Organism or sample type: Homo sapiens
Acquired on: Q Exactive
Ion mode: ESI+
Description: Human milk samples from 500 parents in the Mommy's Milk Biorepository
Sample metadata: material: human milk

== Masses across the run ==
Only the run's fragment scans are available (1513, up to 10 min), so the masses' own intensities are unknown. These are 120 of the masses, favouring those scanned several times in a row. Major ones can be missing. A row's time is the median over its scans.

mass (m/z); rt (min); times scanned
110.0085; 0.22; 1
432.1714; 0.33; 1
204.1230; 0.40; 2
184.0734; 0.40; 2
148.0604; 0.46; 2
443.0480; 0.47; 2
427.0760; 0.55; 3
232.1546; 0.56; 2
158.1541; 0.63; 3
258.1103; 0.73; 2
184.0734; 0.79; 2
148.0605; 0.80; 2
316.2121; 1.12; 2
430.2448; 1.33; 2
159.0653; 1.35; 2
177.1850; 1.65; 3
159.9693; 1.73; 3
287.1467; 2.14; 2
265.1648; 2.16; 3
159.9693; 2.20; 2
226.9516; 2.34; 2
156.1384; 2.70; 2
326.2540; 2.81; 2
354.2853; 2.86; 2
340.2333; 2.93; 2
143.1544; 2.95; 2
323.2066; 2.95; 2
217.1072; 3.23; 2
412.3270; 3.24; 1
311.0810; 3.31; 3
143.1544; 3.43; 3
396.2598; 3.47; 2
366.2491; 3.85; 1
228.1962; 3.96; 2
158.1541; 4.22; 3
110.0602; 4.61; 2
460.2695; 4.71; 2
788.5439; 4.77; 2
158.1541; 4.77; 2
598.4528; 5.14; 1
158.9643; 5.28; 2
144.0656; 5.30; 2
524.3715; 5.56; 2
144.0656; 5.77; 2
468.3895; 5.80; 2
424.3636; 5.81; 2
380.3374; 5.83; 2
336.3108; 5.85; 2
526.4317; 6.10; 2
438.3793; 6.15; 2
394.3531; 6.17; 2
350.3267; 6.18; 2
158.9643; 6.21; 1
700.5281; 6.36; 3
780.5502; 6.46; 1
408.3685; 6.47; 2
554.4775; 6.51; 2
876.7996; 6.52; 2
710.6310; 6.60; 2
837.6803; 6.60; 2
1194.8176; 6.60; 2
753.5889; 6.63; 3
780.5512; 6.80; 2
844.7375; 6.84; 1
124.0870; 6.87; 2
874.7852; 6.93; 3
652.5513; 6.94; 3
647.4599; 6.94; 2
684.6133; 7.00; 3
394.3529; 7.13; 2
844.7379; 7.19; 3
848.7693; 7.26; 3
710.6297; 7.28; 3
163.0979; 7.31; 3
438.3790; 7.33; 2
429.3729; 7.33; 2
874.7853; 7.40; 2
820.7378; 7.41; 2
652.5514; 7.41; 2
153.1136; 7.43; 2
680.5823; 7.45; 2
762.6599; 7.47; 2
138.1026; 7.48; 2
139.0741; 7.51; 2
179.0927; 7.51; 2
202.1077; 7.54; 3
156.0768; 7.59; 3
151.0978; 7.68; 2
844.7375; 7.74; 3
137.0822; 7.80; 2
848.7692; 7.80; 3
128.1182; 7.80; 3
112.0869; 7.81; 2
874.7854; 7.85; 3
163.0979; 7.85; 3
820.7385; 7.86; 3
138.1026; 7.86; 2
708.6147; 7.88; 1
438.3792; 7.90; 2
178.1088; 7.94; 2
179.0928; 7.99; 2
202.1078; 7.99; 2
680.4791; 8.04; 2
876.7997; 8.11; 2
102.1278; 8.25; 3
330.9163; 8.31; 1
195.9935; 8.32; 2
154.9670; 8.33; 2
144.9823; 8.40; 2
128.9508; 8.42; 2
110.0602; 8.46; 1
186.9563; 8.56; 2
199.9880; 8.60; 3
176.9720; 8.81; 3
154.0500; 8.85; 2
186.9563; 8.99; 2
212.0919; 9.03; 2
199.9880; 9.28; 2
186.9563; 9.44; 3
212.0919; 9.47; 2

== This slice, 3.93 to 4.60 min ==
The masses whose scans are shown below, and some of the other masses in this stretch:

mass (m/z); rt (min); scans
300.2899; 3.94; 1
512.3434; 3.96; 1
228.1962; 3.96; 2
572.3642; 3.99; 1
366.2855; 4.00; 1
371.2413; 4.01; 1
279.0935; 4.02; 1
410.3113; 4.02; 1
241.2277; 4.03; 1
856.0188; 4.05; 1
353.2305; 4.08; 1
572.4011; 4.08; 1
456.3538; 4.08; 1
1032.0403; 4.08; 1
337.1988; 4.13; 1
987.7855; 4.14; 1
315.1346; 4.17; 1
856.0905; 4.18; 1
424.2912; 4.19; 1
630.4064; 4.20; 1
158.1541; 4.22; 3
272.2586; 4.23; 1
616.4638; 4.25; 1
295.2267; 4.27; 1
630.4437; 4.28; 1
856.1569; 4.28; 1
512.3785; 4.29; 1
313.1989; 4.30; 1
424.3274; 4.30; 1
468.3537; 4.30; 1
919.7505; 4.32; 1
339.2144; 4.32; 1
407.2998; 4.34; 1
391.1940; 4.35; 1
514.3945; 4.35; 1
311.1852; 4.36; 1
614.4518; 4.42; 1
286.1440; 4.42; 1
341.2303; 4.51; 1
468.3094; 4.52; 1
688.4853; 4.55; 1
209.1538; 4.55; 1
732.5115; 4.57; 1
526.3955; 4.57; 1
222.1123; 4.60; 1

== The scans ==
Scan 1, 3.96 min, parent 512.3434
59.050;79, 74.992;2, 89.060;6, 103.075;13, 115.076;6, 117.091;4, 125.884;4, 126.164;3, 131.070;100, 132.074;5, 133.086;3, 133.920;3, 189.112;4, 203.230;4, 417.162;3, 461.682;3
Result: Ion formula probably C24H50NO10+.

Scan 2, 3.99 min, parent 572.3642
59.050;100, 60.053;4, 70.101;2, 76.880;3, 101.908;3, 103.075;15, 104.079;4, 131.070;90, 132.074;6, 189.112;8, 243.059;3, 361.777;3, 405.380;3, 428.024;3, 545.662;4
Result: Ion C26H54NO12+, likely [M+NH4]+ of C26H50O12; structure open.

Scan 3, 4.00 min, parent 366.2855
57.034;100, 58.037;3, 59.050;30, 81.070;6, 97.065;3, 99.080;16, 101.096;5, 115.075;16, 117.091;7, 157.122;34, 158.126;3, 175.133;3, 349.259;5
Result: Ion C18H40NO6+, likely [M+NH4]+ of C18H36O6; structure open.
Candidates for C18H36O6 [M+NH4]+, with the chance of each:
  C=CCOCC(C)OCC(C)OCC(C)OCC(C)OCC(C)O 0.38
  C=CCOC(C)COC(C)COC(C)COC(C)COC(C)CO 0.17
  CC1COC(C)COC(C)COC(C)COC(C)COC(C)CO1 0.16
  something else 0.29

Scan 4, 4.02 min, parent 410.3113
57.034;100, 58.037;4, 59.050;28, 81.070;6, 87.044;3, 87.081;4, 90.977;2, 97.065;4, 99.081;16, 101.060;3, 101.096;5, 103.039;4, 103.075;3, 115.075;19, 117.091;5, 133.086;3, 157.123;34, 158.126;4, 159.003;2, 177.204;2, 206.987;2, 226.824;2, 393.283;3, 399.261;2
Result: Ion C20H44NO7+, likely [M+NH4]+ of C20H40O7; structure open.
Candidates for C20H40O7 [M+NH4]+, with the chance of each:
  C=COC(C)COC(C)COC(C)COC(C)COC(C)COC(C)CO 0.05
  C=COCC(C)OCC(C)OCC(C)OCC(C)OCC(C)OCC(C)O 0.04
  C=CCOCC(C)OCC(C)OCC(C)OCC(C)OCC(C)OCCO (in silico) 0.03
  something else 0.88

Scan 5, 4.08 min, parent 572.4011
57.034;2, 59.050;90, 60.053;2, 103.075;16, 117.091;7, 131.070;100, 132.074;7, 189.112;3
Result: Ion C27H58NO11+, likely [M+NH4]+ of C27H54O11; structure open.
Candidates for C27H54O11 [M+NH4]+, with the chance of each:
  CC(O)COC(C)COC(C)COC(C)COC(C)COC(C)COC(C)COC(C)COC(C)C(=O)O (in silico) 0.10
  CC(O)COC(C)COC(C)COC(C)C(=O)OC(C)COC(C)COC(C)COC(C)COC(C)CO 0.08
  CC(O)COC(C)COC(C)COC(C)COC(C)COC(C)COC(C)COC(C)COCCC(=O)O 0.07
  something else 0.75

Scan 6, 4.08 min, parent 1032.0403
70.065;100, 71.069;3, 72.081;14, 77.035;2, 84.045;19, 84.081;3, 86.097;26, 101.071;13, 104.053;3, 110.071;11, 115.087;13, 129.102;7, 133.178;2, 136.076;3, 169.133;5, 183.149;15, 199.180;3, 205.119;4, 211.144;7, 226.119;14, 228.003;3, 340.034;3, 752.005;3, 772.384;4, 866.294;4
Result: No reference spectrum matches. Formula: undetermined. By mass alone: 115.087 C5H11N2O+, 86.097 C5H12N+, 84.045 C4H6NO+, 72.081 C4H10N+, 70.065 C4H8N+. Commonly read as 86.097 (leucine or isoleucine immonium), 84.045 (glutamate or glutamine fragment), 70.065 (proline immonium), though other structures fit.

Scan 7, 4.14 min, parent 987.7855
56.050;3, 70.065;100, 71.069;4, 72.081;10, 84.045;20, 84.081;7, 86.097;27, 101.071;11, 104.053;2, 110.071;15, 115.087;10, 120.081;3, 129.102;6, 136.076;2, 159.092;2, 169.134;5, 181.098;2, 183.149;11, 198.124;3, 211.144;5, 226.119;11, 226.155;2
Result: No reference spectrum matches. Formula: undetermined. By mass alone: 110.071 C5H8N3+, 101.071 C4H9N2O+, 86.097 C5H12N+, 84.045 C4H6NO+, 70.065 C4H8N+. Commonly read as 86.097 (leucine or isoleucine immonium), 84.045 (glutamate or glutamine fragment), 70.065 (proline immonium), though other structures fit.

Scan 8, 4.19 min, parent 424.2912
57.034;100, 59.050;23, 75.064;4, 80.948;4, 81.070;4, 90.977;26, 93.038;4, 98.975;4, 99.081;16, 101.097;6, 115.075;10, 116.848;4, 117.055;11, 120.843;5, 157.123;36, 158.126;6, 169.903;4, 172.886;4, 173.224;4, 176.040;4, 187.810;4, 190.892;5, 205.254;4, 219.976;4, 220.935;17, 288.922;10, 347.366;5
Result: Ion formula probably C20H42NO8+.

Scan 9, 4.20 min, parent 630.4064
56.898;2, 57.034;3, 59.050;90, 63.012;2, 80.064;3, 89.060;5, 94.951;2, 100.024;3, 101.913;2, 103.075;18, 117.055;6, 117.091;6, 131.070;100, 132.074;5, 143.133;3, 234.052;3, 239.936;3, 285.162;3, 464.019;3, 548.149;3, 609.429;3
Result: Ion C29H60NO13+, likely [M+NH4]+ of C29H56O13; structure open.

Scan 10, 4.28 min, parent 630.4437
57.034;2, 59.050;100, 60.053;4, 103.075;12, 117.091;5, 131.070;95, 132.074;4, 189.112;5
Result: Ion C30H64NO12+, likely [M+NH4]+ of C30H60O12; structure open.
Candidates for C30H60O12 [M+NH4]+, with the chance of each:
  CC(O)COC(C)COC(C)COC(C)COC(C)COC(C)COC(C)COC(C)COC(C)COC(C)C(=O)O (in silico) 0.11
  CC(O)COC(C)COC(C)COC(C)COC(C)COC(C)COC(C)COC(C)COC(C)COCCC(=O)O 0.04
  something else 0.85

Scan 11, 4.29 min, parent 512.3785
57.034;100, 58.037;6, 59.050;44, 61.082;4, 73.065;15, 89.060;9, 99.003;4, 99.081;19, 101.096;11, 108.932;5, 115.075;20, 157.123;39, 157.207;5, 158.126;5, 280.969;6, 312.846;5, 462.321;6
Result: Ion C25H54NO9+, likely [M+NH4]+ of C25H50O9; structure open.

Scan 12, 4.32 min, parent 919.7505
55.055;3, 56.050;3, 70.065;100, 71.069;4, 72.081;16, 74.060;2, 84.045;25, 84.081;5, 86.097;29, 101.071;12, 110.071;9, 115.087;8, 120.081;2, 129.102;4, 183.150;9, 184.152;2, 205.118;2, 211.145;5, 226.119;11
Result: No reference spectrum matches. Formula: undetermined. By mass alone: 101.071 C4H9N2O+, 86.097 C5H12N+, 84.045 C4H6NO+, 72.081 C4H10N+, 70.065 C4H8N+. Commonly read as 86.097 (leucine or isoleucine immonium), 84.045 (glutamate or glutamine fragment), 70.065 (proline immonium), though other structures fit.

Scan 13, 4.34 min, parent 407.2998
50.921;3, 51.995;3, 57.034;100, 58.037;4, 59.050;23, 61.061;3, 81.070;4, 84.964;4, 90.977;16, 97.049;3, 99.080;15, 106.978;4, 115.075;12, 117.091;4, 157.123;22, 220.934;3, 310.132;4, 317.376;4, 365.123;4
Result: Tentatively C=CCOCC(C)OCC(C)OCC(C)OCC(C)OCC(C)OCC(C)O (C21H42O7, [M+H]+). Class: Organooxygen compounds.
Candidates for C21H42O7 [M+H]+, with the chance of each:
  C=CCOCC(C)OCC(C)OCC(C)OCC(C)OCC(C)OCC(C)O 0.52
  something else 0.48

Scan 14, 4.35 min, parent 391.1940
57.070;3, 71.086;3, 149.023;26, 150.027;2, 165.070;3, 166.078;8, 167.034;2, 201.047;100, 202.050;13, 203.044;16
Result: [M+H]+ of C25H27ClN2, probably Meclizine, Cc1cccc(CN2CCN(C(c3ccccc3)c3ccc(Cl)cc3)CC2)c1.
Candidates for C25H27ClN2 [M+H]+, with the chance of each:
  Meclizine, Cc1cccc(CN2CCN(C(c3ccccc3)c3ccc(Cl)cc3)CC2)c1 0.89
  Cc1ccccc1CN1CCN(C(c2ccccc2)c2ccc(Cl)cc2)CC1 0.03
  something else 0.08

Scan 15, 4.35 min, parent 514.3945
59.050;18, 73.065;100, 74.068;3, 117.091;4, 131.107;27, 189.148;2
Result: Ion C25H56NO9+, likely [M+NH4]+ of C25H52O9; structure open. A better scan would help confirm this.
Candidates for C25H52O9 [M+NH4]+, with the chance of each:
  COC(C)COC(C)COC(C)COC(C)COC(C)COC(C)COC(C)COC(C)CO 0.14
  COCC(C)OCC(C)OCC(C)OCC(C)OCC(C)OCC(C)OCC(C)OCC(C)O 0.07
  something else 0.79

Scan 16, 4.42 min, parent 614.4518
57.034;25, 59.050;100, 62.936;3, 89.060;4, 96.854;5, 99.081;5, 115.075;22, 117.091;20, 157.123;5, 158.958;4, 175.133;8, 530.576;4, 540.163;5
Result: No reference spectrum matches. Formula candidates: C36H60N3O5+ 0.08. By mass alone: 117.091 C6H13O2+, 115.075 C6H11O2+, 99.081 C6H11O+, 59.050 C3H7O+, 57.034 C3H5O+.

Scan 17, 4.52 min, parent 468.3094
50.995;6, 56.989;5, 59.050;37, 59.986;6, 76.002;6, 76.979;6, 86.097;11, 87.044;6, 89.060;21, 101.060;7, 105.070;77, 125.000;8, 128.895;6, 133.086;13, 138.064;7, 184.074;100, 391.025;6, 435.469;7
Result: The ion is C22H47NO7P+.

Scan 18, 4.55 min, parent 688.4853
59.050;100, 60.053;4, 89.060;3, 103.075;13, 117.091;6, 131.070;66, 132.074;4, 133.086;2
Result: Ion C33H70NO13+, likely [M+NH4]+ of C33H66O13; structure open. Class: Organooxygen compounds.
Candidates for C33H66O13 [M+NH4]+, with the chance of each:
  CC(O)COC(C)COC(C)COC(C)COC(C)COC(C)COC(C)COC(C)COC(C)COC(C)COC(C)C(=O)O (in silico) 0.10
  CC(O)COC(C)COC(C)COC(C)COC(C)COC(C)COC(C)COC(C)COC(C)COC(C)COCCC(=O)O 0.08
  something else 0.82

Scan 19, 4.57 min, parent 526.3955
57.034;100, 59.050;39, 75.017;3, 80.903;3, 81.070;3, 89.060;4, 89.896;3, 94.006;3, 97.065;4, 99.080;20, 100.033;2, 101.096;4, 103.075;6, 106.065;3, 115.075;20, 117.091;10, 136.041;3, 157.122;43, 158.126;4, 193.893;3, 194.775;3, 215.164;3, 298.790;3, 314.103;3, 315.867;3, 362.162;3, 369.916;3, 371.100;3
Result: Ion C26H56NO9+, likely [M+NH4]+ of C26H52O9; structure open. Class: Organooxygen compounds.

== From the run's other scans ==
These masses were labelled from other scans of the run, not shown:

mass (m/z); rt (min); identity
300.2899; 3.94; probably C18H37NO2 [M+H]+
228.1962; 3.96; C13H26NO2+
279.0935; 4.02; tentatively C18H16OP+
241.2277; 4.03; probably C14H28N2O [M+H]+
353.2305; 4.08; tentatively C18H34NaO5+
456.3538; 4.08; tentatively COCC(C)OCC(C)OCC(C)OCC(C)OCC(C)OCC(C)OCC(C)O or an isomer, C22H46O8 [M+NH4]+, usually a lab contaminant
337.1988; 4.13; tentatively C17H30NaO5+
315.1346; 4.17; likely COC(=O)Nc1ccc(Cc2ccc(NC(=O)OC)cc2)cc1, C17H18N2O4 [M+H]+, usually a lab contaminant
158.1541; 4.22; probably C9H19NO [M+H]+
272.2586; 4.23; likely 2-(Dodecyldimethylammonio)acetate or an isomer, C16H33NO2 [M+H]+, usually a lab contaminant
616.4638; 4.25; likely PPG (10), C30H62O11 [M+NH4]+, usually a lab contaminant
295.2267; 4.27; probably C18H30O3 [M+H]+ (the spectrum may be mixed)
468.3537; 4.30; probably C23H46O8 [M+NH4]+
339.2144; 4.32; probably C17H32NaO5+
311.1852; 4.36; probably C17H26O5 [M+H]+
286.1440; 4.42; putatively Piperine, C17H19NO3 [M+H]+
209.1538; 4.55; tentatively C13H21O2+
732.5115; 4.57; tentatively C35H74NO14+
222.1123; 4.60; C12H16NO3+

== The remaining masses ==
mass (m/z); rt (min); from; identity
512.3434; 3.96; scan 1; tentatively C24H50NO10+
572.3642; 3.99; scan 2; probably C26H50O12 [M+NH4]+
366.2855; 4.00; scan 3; probably C18H36O6 [M+NH4]+
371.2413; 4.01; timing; probably [M+Na]+ of the molecule that gives 366.2855 (C18H36O6)
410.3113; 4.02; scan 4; probably C20H40O7 [M+NH4]+
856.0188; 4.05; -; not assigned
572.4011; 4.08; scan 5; probably C27H54O11 [M+NH4]+
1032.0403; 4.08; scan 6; not assigned
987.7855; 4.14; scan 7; not assigned
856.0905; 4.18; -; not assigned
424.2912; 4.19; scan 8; tentatively C20H42NO8+
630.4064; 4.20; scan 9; probably C29H56O13 [M+NH4]+
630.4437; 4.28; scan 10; probably C30H60O12 [M+NH4]+
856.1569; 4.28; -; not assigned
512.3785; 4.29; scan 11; probably C25H50O9 [M+NH4]+
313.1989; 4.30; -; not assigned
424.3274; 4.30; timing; probably [M+NH4]+ of the molecule that gives 407.2998 (tentatively C=CCOCC(C)OCC(C)OCC(C)OCC(C)OCC(C)OCC(C)O), usually a lab contaminant
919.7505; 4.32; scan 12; not assigned
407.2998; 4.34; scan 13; tentatively C=CCOCC(C)OCC(C)OCC(C)OCC(C)OCC(C)OCC(C)O, C21H42O7 [M+H]+, usually a lab contaminant
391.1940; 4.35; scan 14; likely Meclizine, C25H27ClN2 [M+H]+
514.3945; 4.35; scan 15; probably C25H52O9 [M+NH4]+
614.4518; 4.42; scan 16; not assigned
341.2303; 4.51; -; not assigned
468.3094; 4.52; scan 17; C22H47NO7P+
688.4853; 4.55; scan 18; probably C33H66O13 [M+NH4]+
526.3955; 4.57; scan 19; probably C26H52O9 [M+NH4]+

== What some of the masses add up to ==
- At 4.00 min, 2 masses probably come from one molecule, C18H36O6: 366.2855 [M+NH4]+ and 371.2413 [M+Na]+.
- At 4.34 min, 2 masses probably come from one molecule, tentatively C=CCOCC(C)OCC(C)OCC(C)OCC(C)OCC(C)OCC(C)O (C21H42O7), usually a lab contaminant: 407.2998 [M+H]+ and 424.3274 [M+NH4]+.